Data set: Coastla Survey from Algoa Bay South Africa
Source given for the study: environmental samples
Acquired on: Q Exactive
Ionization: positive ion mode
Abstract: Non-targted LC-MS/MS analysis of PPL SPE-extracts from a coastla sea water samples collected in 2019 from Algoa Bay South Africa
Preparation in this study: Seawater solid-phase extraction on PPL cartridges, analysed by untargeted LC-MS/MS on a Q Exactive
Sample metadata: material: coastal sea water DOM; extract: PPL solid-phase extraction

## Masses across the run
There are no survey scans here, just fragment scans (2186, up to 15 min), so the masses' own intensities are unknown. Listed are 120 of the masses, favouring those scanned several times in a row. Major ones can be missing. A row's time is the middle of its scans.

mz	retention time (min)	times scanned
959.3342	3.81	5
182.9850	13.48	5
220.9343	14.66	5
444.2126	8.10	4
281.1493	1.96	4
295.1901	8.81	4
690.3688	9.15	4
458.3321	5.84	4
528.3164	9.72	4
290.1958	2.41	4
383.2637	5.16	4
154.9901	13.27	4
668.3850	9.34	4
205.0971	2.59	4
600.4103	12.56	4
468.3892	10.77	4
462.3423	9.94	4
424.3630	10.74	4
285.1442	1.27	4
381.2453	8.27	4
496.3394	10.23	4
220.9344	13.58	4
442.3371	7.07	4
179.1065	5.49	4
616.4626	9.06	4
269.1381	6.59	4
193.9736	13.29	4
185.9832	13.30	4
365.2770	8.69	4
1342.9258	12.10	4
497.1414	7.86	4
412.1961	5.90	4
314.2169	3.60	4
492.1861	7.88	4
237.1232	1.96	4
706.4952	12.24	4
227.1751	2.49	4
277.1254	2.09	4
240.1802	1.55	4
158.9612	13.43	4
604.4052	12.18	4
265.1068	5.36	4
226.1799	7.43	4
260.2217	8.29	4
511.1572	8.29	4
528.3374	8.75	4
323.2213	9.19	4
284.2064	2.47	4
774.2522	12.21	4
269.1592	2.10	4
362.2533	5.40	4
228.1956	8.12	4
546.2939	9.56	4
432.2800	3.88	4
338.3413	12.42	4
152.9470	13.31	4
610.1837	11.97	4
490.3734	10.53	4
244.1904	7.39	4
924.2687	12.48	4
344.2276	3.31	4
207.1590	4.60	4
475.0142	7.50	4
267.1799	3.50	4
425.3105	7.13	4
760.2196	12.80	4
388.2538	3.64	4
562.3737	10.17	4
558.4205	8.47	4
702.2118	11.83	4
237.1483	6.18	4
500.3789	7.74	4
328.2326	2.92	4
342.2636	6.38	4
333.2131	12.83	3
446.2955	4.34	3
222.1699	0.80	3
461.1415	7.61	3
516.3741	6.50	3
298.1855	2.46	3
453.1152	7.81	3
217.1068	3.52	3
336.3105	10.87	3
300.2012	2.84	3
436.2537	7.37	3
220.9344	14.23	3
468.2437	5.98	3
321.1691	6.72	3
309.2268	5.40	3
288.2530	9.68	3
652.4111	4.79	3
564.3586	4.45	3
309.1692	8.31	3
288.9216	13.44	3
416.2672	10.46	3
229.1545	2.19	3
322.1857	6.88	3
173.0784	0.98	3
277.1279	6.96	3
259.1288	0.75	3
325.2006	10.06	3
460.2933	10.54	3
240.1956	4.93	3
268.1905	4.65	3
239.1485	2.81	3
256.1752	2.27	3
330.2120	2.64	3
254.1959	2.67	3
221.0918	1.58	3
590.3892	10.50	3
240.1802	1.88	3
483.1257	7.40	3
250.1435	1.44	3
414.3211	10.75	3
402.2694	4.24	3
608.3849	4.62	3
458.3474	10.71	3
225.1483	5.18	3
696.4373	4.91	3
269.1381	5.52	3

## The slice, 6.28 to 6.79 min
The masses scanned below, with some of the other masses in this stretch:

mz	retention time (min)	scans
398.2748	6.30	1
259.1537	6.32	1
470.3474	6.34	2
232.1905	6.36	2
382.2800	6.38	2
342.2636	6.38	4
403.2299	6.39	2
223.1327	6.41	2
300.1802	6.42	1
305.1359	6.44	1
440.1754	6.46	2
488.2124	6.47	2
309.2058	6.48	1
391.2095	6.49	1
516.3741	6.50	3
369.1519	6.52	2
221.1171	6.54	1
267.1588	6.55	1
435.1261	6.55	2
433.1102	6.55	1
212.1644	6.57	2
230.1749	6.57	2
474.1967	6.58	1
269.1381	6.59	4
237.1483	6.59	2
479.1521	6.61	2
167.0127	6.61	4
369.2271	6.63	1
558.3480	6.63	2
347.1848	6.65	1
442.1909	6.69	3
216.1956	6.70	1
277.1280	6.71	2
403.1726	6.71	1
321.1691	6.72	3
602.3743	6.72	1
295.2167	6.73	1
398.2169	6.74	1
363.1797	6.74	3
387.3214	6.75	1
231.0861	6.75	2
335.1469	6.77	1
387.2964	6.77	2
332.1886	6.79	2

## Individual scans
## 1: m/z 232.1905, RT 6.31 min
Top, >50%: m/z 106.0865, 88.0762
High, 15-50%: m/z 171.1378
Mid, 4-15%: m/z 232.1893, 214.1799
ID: [M+H]+ of C12H25NO3, probably N,N-bis(2-hydroxyethyl)octanamide, CCCCCCCC(=O)N(CCO)CCO. Likely class: Fatty Acyls.
Chance of each structure for C12H25NO3 [M+H]+:
  0.78 N,N-bis(2-hydroxyethyl)octanamide, CCCCCCCC(=O)N(CCO)CCO
  0.22 not listed
Peak assignments:
  m/z 88.0762 C4H10NO+
  m/z 106.0865 C4H12NO2+
  m/z 171.1378 C10H19O2+ (loss of C2H7NO)
  m/z 214.1799 C12H24NO2+ (loss of H2O)
  m/z 232.1893 C12H26NO3+ precursor

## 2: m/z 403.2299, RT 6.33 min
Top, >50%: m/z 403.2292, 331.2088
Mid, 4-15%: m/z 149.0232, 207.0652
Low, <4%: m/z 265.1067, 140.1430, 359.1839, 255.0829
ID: Ion C18H36NaO8+, likely [M+Na]+ of C18H36O8; structure open. Likely class: Carboxylic acids and derivatives.
Chance of each structure for C18H36O8 [M+Na]+:
  0.27 CCC(C)COCCOCCOCCOCCOCCOCCC(=O)O
  0.22 CCCCCOCCOCCOCCOCCOCCOCCC(=O)O
  0.05 CC(O)COC(C)COC(C)COC(C)COC(C)COCCC(=O)O
  0.46 not listed
Peak assignments:
  m/z 149.0232 C8H5O3+
  m/z 331.2088 C15H32NaO6+ (loss of C3H4O2)
  m/z 403.2292 C18H36NaO8+ precursor

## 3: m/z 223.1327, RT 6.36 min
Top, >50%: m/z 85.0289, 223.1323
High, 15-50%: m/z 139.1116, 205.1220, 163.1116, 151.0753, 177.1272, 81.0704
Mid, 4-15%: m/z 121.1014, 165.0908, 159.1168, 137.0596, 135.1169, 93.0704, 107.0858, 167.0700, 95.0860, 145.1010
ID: Ion formula C13H19O3+; adduct and structure open.
Peak assignments:
  m/z 81.0704 C6H9+
  m/z 85.0289 C4H5O2+
  m/z 93.0704 C7H9+
  m/z 95.0860 C7H11+
  m/z 107.0858 C8H11+
  m/z 121.1014 C9H13+
  m/z 135.1169 C10H15+ (loss of C3H4O3)
  m/z 137.0596 C8H9O2+ (loss of C5H10O)
  m/z 139.1116 C9H15O+ (loss of C4H4O2)
  m/z 145.1010 C11H13+ (loss of C2H6O3)
  m/z 151.0753 C9H11O2+ (loss of C4H8O)
  m/z 159.1168 C12H15+ (loss of CH2O2 + H2O)
  m/z 163.1116 C11H15O+ (loss of C2H4O2)
  m/z 165.0908 C10H13O2+ (loss of C3H6O)
  m/z 167.0700 C9H11O3+ (loss of C4H8)
  m/z 177.1272 C12H17O+ (loss of CH2O2)
  m/z 205.1220 C13H17O2+ (loss of H2O)
  m/z 223.1323 C13H19O3+ precursor

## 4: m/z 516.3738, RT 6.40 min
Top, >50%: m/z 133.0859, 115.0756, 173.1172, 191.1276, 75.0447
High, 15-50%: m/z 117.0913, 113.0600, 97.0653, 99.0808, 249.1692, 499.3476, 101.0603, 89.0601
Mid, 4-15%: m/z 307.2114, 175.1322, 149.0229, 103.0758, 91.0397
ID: Ion C24H54NO10+, likely [M+NH4]+ of C24H50O10; structure open.
Peak assignments:
  m/z 75.0447 C3H7O2+
  m/z 89.0601 C4H9O2+
  m/z 91.0397 C3H7O3+
  m/z 97.0653 C6H9O+
  m/z 99.0808 C6H11O+
  m/z 101.0603 C5H9O2+
  m/z 103.0758 C5H11O2+
  m/z 113.0600 C6H9O2+
  m/z 115.0756 C6H11O2+
  m/z 117.0913 C6H13O2+
  m/z 133.0859 C6H13O3+
  m/z 149.0229 C8H5O3+
  m/z 173.1172 C9H17O3+
  m/z 191.1276 C9H19O4+
  m/z 249.1692 C12H25O5+
  m/z 499.3476 C24H51O10+ (loss of NH3)

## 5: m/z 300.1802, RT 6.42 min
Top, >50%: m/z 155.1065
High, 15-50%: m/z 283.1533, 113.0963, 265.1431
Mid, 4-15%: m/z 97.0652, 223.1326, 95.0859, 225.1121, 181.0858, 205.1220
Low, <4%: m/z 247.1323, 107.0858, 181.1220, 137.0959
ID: Ion C15H26NO5+, likely [M+NH4]+ of C15H22O5; structure open.
Peak assignments:
  m/z 95.0859 C7H11+
  m/z 97.0652 C6H9O+
  m/z 113.0963 C7H13O+
  m/z 155.1065 C9H15O2+
  m/z 181.0858 C10H13O3+
  m/z 205.1220 C13H17O2+
  m/z 223.1326 C13H19O3+ (loss of C2H7NO2)
  m/z 225.1121 C12H17O4+ (loss of C3H9NO)
  m/z 265.1431 C15H21O4+ (loss of H2O + NH3)

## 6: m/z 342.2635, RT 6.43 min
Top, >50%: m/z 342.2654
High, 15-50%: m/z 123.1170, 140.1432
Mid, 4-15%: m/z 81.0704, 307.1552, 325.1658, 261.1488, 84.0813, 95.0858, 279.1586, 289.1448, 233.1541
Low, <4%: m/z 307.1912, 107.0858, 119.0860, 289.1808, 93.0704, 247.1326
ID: Ion formula C19H36NO4+; adduct and structure open. Likely class: Fatty Acyls.
Peak assignments:
  m/z 81.0704 C6H9+
  m/z 84.0813 C5H10N+
  m/z 93.0704 C7H9+
  m/z 95.0858 C7H11+
  m/z 107.0858 C8H11+
  m/z 119.0860 C9H11+
  m/z 123.1170 C9H15+
  m/z 140.1432 C9H18N+
  m/z 342.2654 C19H36NO4+ precursor

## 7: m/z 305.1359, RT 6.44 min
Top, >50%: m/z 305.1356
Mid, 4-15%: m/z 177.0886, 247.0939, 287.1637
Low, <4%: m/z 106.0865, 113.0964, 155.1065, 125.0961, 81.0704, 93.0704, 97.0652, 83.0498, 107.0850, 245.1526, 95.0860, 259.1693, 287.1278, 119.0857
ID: Comes out with scan 5, and together they fit one molecule, C15H22O5, as [M+NH4]+ there and [M+Na]+ here. So this ion is probably C15H22NaO5+.
Peak assignments:
  m/z 81.0704 C6H9+
  m/z 83.0498 C5H7O+
  m/z 93.0704 C7H9+
  m/z 95.0860 C7H11+
  m/z 97.0652 C6H9O+
  m/z 107.0850 C8H11+
  m/z 113.0964 C7H13O+
  m/z 119.0857 C9H11+
  m/z 125.0961 C8H13O+
  m/z 155.1065 C9H15O2+
  m/z 177.0886 C9H14NaO2+
  m/z 247.0939 C12H16NaO4+ (loss of C3H6O)
  m/z 305.1356 C15H22NaO5+ precursor

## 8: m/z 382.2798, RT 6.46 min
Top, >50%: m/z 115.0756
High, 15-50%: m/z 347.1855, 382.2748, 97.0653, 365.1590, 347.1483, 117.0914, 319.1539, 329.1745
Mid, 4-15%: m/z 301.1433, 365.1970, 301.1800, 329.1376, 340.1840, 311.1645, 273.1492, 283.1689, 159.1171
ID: Ion C18H40NO7+, likely [M+NH4]+ of C18H36O7; structure open.

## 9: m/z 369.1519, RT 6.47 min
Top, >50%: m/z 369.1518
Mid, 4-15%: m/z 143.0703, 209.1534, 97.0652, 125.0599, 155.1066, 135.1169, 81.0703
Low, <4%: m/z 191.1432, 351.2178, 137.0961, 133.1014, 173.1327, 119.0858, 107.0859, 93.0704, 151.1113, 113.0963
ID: Formula candidates: C16H26NaO8+, score 0.30. By mass alone: 173.1327 C13H17+, 155.1066 C9H15O2+, 143.0703 C7H11O3+, 137.0961 C9H13O+, 135.1169 C10H15+, 133.1014 C10H13+, 125.0599 C7H9O2+, 119.0858 C9H11+, 113.0963 C7H13O+, 107.0859 C8H11+, 97.0652 C6H9O+, 93.0704 C7H9+, 81.0703 C6H9+.

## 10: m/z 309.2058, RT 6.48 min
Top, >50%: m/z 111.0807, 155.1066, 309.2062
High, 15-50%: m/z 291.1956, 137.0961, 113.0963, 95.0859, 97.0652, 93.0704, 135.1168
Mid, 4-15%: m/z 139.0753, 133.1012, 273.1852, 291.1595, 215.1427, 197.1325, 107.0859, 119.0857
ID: Ion formula C18H29O4+; adduct and structure open.
Peak assignments:
  m/z 93.0704 C7H9+
  m/z 95.0859 C7H11+
  m/z 97.0652 C6H9O+
  m/z 107.0859 C8H11+
  m/z 111.0807 C7H11O+
  m/z 113.0963 C7H13O+
  m/z 119.0857 C9H11+
  m/z 133.1012 C10H13+
  m/z 135.1168 C10H15+
  m/z 137.0961 C9H13O+
  m/z 139.0753 C8H11O2+
  m/z 155.1066 C9H15O2+
  m/z 197.1325 C15H17+
  m/z 215.1427 C15H19O+
  m/z 273.1852 C18H25O2+ (loss of 2 H2O)
  m/z 291.1956 C18H27O3+ (loss of H2O)
  m/z 309.2062 C18H29O4+ precursor

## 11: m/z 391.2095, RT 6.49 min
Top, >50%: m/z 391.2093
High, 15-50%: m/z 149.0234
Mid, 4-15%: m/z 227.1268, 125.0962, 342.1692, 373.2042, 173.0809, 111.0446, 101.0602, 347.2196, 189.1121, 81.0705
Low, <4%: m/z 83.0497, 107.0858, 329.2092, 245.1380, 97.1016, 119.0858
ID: Ion formula probably C20H32NaO6+. This ion alone may not settle the call.
Peak assignments:
  m/z 81.0705 C6H9+
  m/z 83.0497 C5H7O+
  m/z 97.1016 C7H13+
  m/z 101.0602 C5H9O2+
  m/z 107.0858 C8H11+
  m/z 111.0446 C6H7O2+
  m/z 119.0858 C9H11+
  m/z 125.0962 C8H13O+
  m/z 149.0234 C8H5O3+
  m/z 173.0809 C8H13O4+
  m/z 189.1121 C9H17O4+
  m/z 227.1268 C10H20NaO4+
  m/z 245.1380 C12H21O5+
  m/z 329.2092 C19H30NaO3+ (loss of CH2O3)
  m/z 347.2196 C19H32NaO4+ (loss of CO2)
  m/z 391.2093 C20H32NaO6+ precursor

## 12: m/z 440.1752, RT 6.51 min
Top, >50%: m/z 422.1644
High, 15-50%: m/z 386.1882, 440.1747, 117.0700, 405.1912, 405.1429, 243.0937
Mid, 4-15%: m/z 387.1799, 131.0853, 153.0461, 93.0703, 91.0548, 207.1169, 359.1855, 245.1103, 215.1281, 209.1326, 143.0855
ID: By mass alone: 143.0855 C11H11+, 131.0853 C10H11+, 117.0700 C9H9+, 93.0703 C7H9+, 91.0548 C7H7+.

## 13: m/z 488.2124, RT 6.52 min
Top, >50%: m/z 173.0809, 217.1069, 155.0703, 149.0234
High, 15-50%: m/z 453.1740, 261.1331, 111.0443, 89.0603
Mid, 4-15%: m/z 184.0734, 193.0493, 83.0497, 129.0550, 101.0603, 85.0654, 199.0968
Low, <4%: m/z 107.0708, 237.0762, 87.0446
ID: Ion C22H34NO11+, likely [M+NH4]+ of C22H30O11; structure open. Likely class: Carboxylic acids and derivatives.
Peak assignments:
  m/z 83.0497 C5H7O+
  m/z 85.0654 C5H9O+
  m/z 89.0603 C4H9O2+
  m/z 101.0603 C5H9O2+
  m/z 111.0443 C6H7O2+
  m/z 129.0550 C6H9O3+
  m/z 149.0234 C8H5O3+
  m/z 155.0703 C8H11O3+
  m/z 173.0809 C8H13O4+
  m/z 193.0493 C10H9O4+
  m/z 199.0968 C10H15O4+
  m/z 217.1069 C10H17O5+
  m/z 261.1331 C12H21O6+

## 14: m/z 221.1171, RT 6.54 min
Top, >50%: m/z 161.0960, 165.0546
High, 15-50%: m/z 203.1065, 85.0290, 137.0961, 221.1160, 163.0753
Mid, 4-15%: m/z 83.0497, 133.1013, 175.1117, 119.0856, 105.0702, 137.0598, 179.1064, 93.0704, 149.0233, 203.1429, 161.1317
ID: Ion formula C13H17O3+; adduct and structure open.
Peak assignments:
  m/z 83.0497 C5H7O+
  m/z 85.0290 C4H5O2+
  m/z 93.0704 C7H9+
  m/z 105.0702 C8H9+
  m/z 119.0856 C9H11+
  m/z 133.1013 C10H13+ (loss of C3H4O3)
  m/z 137.0598 C8H9O2+ (loss of C5H8O)
  m/z 137.0961 C9H13O+ (loss of C4H4O2)
  m/z 149.0233 C8H5O3+ (loss of C5H12)
  m/z 161.0960 C11H13O+ (loss of C2H4O2)
  m/z 163.0753 C10H11O2+ (loss of C3H6O)
  m/z 165.0546 C9H9O3+ (loss of C4H8)
  m/z 175.1117 C12H15O+ (loss of CH2O2)
  m/z 179.1064 C11H15O2+ (loss of C2H2O)
  m/z 203.1065 C13H15O2+ (loss of H2O)
  m/z 221.1160 C13H17O3+ precursor

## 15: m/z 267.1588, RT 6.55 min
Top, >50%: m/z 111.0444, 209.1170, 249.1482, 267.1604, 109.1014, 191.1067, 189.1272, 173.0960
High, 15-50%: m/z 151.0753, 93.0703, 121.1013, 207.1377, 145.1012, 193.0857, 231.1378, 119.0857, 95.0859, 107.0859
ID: Ion C15H23O4+, likely [M+H]+ of C15H22O4; structure open.
Peak assignments:
  m/z 93.0703 C7H9+
  m/z 95.0859 C7H11+
  m/z 107.0859 C8H11+
  m/z 109.1014 C8H13+
  m/z 111.0444 C6H7O2+
  m/z 119.0857 C9H11+
  m/z 121.1013 C9H13+
  m/z 145.1012 C11H13+
  m/z 151.0753 C9H11O2+
  m/z 173.0960 C12H13O+
  m/z 189.1272 C13H17O+ (loss of C2H6O3)
  m/z 191.1067 C12H15O2+ (loss of C3H8O2)
  m/z 193.0857 C11H13O3+ (loss of C4H10O)
  m/z 207.1377 C13H19O2+ (loss of C2H4O2)
  m/z 209.1170 C12H17O3+ (loss of C3H6O)
  m/z 231.1378 C15H19O2+ (loss of 2 H2O)
  m/z 249.1482 C15H21O3+ (loss of H2O)
  m/z 267.1604 C15H23O4+ precursor

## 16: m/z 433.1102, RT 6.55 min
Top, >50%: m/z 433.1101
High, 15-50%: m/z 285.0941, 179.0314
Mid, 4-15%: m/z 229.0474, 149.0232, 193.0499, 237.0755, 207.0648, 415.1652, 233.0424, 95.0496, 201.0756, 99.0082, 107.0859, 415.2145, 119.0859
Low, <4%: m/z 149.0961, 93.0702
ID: Ion formula probably C19H22NaO10+.
Peak assignments:
  m/z 93.0702 C7H9+
  m/z 95.0496 C6H7O+
  m/z 99.0082 C4H3O3+
  m/z 107.0859 C8H11+
  m/z 119.0859 C9H11+
  m/z 149.0232 C8H5O3+
  m/z 149.0961 C10H13O+
  m/z 179.0314 C7H8NaO4+
  m/z 193.0499 C10H9O4+
  m/z 201.0756 C9H13O5+
  m/z 207.0648 C11H11O4+
  m/z 229.0474 C11H10NaO4+
  m/z 233.0424 C10H10NaO5+
  m/z 237.0755 C12H13O5+
  m/z 285.0941 C11H18NaO7+
  m/z 433.1101 C19H22NaO10+ precursor

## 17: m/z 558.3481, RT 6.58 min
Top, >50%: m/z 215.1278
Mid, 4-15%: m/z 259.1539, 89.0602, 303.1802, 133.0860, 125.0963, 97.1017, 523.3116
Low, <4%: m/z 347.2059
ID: Ion C25H52NO12+, likely [M+NH4]+ of C25H48O12; structure open.
Chance of each structure for C25H48O12 [M+NH4]+:
  0.13 O=C(O)CCCCCCCC(=O)OCCOCCOCCOCCOCCOCCOCCOCCO (in silico)
  0.09 O=C(CCCCCCCC(=O)OCCOCCOCCOCCO)OCCOCCOCCOCCO (in silico)
  0.78 not listed
Peak assignments:
  m/z 89.0602 C4H9O2+
  m/z 97.1017 C7H13+
  m/z 125.0963 C8H13O+
  m/z 133.0860 C6H13O3+
  m/z 215.1278 C11H19O4+
  m/z 259.1539 C13H23O5+
  m/z 303.1802 C15H27O6+
  m/z 523.3116 C25H47O11+ (loss of H2O + NH3)

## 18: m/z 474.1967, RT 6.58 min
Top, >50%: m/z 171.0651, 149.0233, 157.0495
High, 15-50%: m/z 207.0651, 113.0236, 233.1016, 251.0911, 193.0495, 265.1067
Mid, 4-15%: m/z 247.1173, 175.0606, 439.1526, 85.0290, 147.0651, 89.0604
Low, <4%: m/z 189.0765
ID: Ion formula probably C21H32NO11+.
Peak assignments:
  m/z 85.0290 C4H5O2+
  m/z 89.0604 C4H9O2+
  m/z 113.0236 C5H5O3+
  m/z 147.0651 C6H11O4+
  m/z 149.0233 C8H5O3+
  m/z 157.0495 C7H9O4+
  m/z 171.0651 C8H11O4+
  m/z 175.0606 C7H11O5+
  m/z 193.0495 C10H9O4+
  m/z 207.0651 C11H11O4+
  m/z 233.1016 C10H17O6+
  m/z 247.1173 C11H19O6+
  m/z 251.0911 C13H15O5+
  m/z 265.1067 C14H17O5+

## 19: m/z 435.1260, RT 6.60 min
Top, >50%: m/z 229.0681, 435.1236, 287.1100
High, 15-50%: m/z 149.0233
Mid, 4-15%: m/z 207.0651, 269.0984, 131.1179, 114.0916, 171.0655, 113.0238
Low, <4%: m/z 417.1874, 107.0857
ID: Formula candidates: C17H19N6O8+, score 0.11. By mass alone: 149.0233 C8H5O3+, 131.1179 C6H15N2O+. Often a marker: 149.0233 (phthalate); isomers are possible.

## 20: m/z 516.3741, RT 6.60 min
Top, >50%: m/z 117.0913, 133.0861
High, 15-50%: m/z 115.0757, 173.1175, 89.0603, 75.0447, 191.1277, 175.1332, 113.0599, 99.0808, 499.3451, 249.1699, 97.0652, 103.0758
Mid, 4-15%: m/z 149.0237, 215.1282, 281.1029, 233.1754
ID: Ion C24H54NO10+, likely [M+NH4]+ of C24H50O10; structure open.
Peak assignments:
  m/z 75.0447 C3H7O2+
  m/z 89.0603 C4H9O2+
  m/z 97.0652 C6H9O+
  m/z 99.0808 C6H11O+
  m/z 103.0758 C5H11O2+
  m/z 113.0599 C6H9O2+
  m/z 115.0757 C6H11O2+
  m/z 117.0913 C6H13O2+
  m/z 133.0861 C6H13O3+
  m/z 149.0237 C8H5O3+
  m/z 173.1175 C9H17O3+
  m/z 175.1332 C9H19O3+
  m/z 191.1277 C9H19O4+
  m/z 215.1282 C11H19O4+
  m/z 233.1754 C12H25O4+
  m/z 249.1699 C12H25O5+

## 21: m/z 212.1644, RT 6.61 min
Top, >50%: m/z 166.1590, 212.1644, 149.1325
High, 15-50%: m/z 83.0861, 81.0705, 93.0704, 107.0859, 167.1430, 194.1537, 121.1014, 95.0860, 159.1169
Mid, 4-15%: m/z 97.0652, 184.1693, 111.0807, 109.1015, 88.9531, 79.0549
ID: Ion formula C12H22NO2+; adduct and structure open.
Peak assignments:
  m/z 79.0549 C6H7+
  m/z 81.0705 C6H9+
  m/z 83.0861 C6H11+
  m/z 93.0704 C7H9+
  m/z 95.0860 C7H11+
  m/z 97.0652 C6H9O+
  m/z 107.0859 C8H11+
  m/z 109.1015 C8H13+
  m/z 111.0807 C7H11O+
  m/z 121.1014 C9H13+ (loss of C3H9NO2)
  m/z 149.1325 C11H17+ (loss of CH5NO2)
  m/z 159.1169 C12H15+ (loss of 2 H2O + NH3)
  m/z 166.1590 C11H20N+ (loss of CH2O2)
  m/z 167.1430 C11H19O+ (loss of CH3NO)
  m/z 184.1693 C11H22NO+ (loss of CO)
  m/z 194.1537 C12H20NO+ (loss of H2O)
  m/z 212.1644 C12H22NO2+ precursor

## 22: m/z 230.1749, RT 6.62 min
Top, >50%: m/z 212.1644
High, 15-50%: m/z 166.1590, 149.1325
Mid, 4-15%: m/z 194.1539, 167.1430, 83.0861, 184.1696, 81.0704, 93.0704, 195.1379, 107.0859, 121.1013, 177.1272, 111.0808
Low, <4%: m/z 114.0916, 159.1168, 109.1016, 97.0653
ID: Ion C12H24NO3+, likely [M+H]+ of C12H23NO3; structure open. Likely class: Fatty Acyls.
Chance of each structure for C12H23NO3 [M+H]+:
  0.21 12-amino-12-oxododecanoic acid, NC(=O)CCCCCCCCCCC(=O)O (in silico)
  0.79 not listed
Peak assignments:
  m/z 81.0704 C6H9+
  m/z 83.0861 C6H11+
  m/z 93.0704 C7H9+
  m/z 107.0859 C8H11+
  m/z 111.0808 C7H11O+
  m/z 121.1013 C9H13+
  m/z 149.1325 C11H17+
  m/z 166.1590 C11H20N+ (loss of CH2O2 + H2O)
  m/z 167.1430 C11H19O+ (loss of CH5NO2)
  m/z 177.1272 C12H17O+ (loss of 2 H2O + NH3)
  m/z 184.1696 C11H22NO+ (loss of CH2O2)
  m/z 194.1539 C12H20NO+ (loss of 2 H2O)
  m/z 195.1379 C12H19O2+ (loss of H2O + NH3)
  m/z 212.1644 C12H22NO2+ (loss of H2O)

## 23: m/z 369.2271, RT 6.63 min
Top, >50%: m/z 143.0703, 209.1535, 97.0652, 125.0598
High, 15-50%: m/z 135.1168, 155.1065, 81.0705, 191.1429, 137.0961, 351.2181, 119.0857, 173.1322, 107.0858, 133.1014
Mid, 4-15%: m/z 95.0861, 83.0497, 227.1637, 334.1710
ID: Ion formula C20H33O6+; adduct and structure open.
Peak assignments:
  m/z 81.0705 C6H9+
  m/z 83.0497 C5H7O+
  m/z 95.0861 C7H11+
  m/z 97.0652 C6H9O+
  m/z 107.0858 C8H11+
  m/z 119.0857 C9H11+
  m/z 125.0598 C7H9O2+
  m/z 133.1014 C10H13+
  m/z 135.1168 C10H15+
  m/z 137.0961 C9H13O+
  m/z 143.0703 C7H11O3+
  m/z 155.1065 C9H15O2+
  m/z 173.1322 C13H17+
  m/z 191.1429 C13H19O+
  m/z 209.1535 C13H21O2+
  m/z 227.1637 C13H23O3+
  m/z 351.2181 C20H31O5+ (loss of H2O)

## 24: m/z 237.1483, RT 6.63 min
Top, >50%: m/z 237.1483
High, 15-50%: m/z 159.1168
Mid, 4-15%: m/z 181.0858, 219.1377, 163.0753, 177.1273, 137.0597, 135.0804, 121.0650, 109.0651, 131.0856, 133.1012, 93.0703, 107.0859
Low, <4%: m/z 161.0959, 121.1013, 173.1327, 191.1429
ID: Ion C14H21O3+, likely [M+H]+ of C14H20O3; structure open.
Peak assignments:
  m/z 93.0703 C7H9+
  m/z 107.0859 C8H11+
  m/z 109.0651 C7H9O+
  m/z 121.0650 C8H9O+
  m/z 121.1013 C9H13+
  m/z 131.0856 C10H11+
  m/z 133.1012 C10H13+
  m/z 135.0804 C9H11O+
  m/z 137.0597 C8H9O2+
  m/z 159.1168 C12H15+ (loss of C2H6O3)
  m/z 161.0959 C11H13O+ (loss of C3H8O2)
  m/z 163.0753 C10H11O2+ (loss of C4H10O)
  m/z 173.1327 C13H17+ (loss of CH2O2 + H2O)
  m/z 177.1273 C12H17O+ (loss of C2H4O2)
  m/z 181.0858 C10H13O3+ (loss of C4H8)
  m/z 191.1429 C13H19O+ (loss of CH2O2)
  m/z 219.1377 C14H19O2+ (loss of H2O)
  m/z 237.1483 C14H21O3+ precursor

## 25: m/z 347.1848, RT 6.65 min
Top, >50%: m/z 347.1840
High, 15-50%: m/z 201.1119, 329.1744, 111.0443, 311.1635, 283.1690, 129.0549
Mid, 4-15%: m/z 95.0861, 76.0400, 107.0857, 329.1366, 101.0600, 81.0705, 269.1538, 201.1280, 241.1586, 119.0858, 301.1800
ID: Precursor loses H2O to 329.1744, CH2O2 to 301.1800, CH2O2 + H2O to 283.1690, C6H10O4 to 201.1280. By mass alone: 129.0549 C6H9O3+, 119.0858 C9H11+, 111.0443 C6H7O2+, 107.0857 C8H11+, 101.0600 C5H9O2+, 95.0861 C7H11+, 81.0705 C6H9+, 76.0400 C2H6NO2+.

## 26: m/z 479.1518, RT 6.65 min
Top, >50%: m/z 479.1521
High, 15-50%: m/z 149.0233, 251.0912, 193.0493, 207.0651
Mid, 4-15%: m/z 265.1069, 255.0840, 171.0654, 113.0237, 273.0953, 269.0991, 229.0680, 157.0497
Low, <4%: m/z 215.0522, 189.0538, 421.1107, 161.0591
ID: Ion C21H28NaO11+, likely [M+Na]+ of C21H28O11; structure open.
Peak assignments:
  m/z 113.0237 C5H5O3+
  m/z 149.0233 C8H5O3+
  m/z 157.0497 C7H9O4+
  m/z 161.0591 C10H9O2+
  m/z 171.0654 C8H11O4+
  m/z 193.0493 C10H9O4+
  m/z 207.0651 C11H11O4+
  m/z 215.0522 C7H12NaO6+
  m/z 229.0680 C8H14NaO6+
  m/z 251.0912 C13H15O5+
  m/z 255.0840 C10H16NaO6+
  m/z 265.1069 C14H17O5+
  m/z 273.0953 C10H18NaO7+
  m/z 421.1107 C18H22NaO10+ (loss of C3H6O)
  m/z 479.1521 C21H28NaO11+ precursor

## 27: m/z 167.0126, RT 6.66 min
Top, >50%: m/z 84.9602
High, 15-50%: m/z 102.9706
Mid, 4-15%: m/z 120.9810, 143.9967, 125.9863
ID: Likely inorganic or metal-containing ion.

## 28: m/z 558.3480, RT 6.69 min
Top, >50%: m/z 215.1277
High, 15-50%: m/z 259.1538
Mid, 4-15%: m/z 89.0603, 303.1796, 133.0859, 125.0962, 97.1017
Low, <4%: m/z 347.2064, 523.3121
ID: Ion C25H52NO12+, likely [M+NH4]+ of C25H48O12; structure open.
Chance of each structure for C25H48O12 [M+NH4]+:
  0.13 O=C(O)CCCCCCCC(=O)OCCOCCOCCOCCOCCOCCOCCOCCO (in silico)
  0.09 O=C(CCCCCCCC(=O)OCCOCCOCCOCCO)OCCOCCOCCOCCO (in silico)
  0.78 not listed
Peak assignments:
  m/z 89.0603 C4H9O2+
  m/z 97.1017 C7H13+
  m/z 125.0962 C8H13O+
  m/z 133.0859 C6H13O3+
  m/z 215.1277 C11H19O4+
  m/z 259.1538 C13H23O5+

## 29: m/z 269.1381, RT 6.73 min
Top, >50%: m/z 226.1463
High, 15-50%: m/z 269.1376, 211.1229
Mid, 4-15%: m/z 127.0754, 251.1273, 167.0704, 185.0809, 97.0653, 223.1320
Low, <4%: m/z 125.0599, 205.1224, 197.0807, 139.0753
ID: Ion formula C14H21O5+; adduct and structure open. A better scan would help confirm this. Much of the strong signal is not assigned to this ion.

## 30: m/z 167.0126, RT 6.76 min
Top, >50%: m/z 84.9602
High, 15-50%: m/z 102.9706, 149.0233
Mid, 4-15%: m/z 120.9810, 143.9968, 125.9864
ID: Reads as calcium adduct ion (CaC5H7N2O2+). A better scan would help confirm this.

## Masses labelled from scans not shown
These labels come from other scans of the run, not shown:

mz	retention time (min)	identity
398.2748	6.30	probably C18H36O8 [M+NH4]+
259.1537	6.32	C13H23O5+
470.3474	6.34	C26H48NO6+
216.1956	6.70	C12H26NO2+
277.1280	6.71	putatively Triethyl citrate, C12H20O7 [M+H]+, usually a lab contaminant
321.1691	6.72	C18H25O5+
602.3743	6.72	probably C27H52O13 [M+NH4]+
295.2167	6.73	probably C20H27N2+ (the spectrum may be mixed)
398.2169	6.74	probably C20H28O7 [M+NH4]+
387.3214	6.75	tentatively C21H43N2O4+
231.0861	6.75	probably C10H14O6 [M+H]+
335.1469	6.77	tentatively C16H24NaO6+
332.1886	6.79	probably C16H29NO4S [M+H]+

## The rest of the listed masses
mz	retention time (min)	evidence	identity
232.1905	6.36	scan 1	likely N,N-bis(2-hydroxyethyl)octanamide, C12H25NO3 [M+H]+, usually a lab contaminant
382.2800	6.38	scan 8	probably C18H36O7 [M+NH4]+
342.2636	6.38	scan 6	C19H36NO4+
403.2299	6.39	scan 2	probably C18H36O8 [M+Na]+
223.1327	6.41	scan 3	C13H19O3+
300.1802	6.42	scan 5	probably C15H22O5 [M+NH4]+
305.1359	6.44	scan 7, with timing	probably [M+Na]+ of the molecule that gives 300.1802 (C15H22O5)
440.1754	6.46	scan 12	unlabelled
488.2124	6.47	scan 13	probably C22H30O11 [M+NH4]+
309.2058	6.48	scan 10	C18H29O4+
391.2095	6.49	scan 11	tentatively C20H32NaO6+
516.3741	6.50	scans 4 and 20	probably C24H50O10 [M+NH4]+
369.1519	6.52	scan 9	unlabelled
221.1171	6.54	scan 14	C13H17O3+
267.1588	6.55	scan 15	probably C15H22O4 [M+H]+
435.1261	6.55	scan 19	unlabelled
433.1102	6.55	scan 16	tentatively C19H22NaO10+
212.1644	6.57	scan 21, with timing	probably [M+H-H2O]+ of the molecule that gives 230.1749 (C12H23NO3)
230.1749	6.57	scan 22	probably C12H23NO3 [M+H]+
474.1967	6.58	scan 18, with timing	probably [M+NH4]+ of the molecule that gives 479.1521 (C21H28O11)
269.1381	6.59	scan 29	probably C14H21O5+ (the spectrum may be mixed)
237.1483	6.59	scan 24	probably C14H20O3 [M+H]+
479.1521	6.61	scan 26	probably C21H28O11 [M+Na]+
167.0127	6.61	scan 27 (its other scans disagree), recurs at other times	probably an inorganic or metal-containing ion (perhaps background, or a peak's tail)
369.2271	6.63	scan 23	C20H33O6+
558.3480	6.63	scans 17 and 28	probably C25H48O12 [M+NH4]+
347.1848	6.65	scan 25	unlabelled
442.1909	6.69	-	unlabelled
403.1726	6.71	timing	probably [M+Na]+ of the molecule that gives 398.2169 (C20H28O7)
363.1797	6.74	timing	probably [M+H-H2O]+ of the molecule that gives 398.2169 (C20H28O7)
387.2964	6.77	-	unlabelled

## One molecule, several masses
- At 6.42 min, 2 masses probably come from one molecule, C15H22O5: 300.1802 [M+NH4]+ and 305.1359 [M+Na]+.
- At 6.57 min, 2 masses probably come from one molecule, C12H23NO3: 230.1749 [M+H]+ and 212.1644 [M+H-H2O]+.
- At 6.61 min, 2 masses probably come from one molecule, C21H28O11: 479.1521 [M+Na]+ and 474.1967 [M+NH4]+.
- At 6.74 min, 3 masses probably come from one molecule, C20H28O7: 398.2169 [M+NH4]+, 403.1726 [M+Na]+ and 363.1797 [M+H-H2O]+.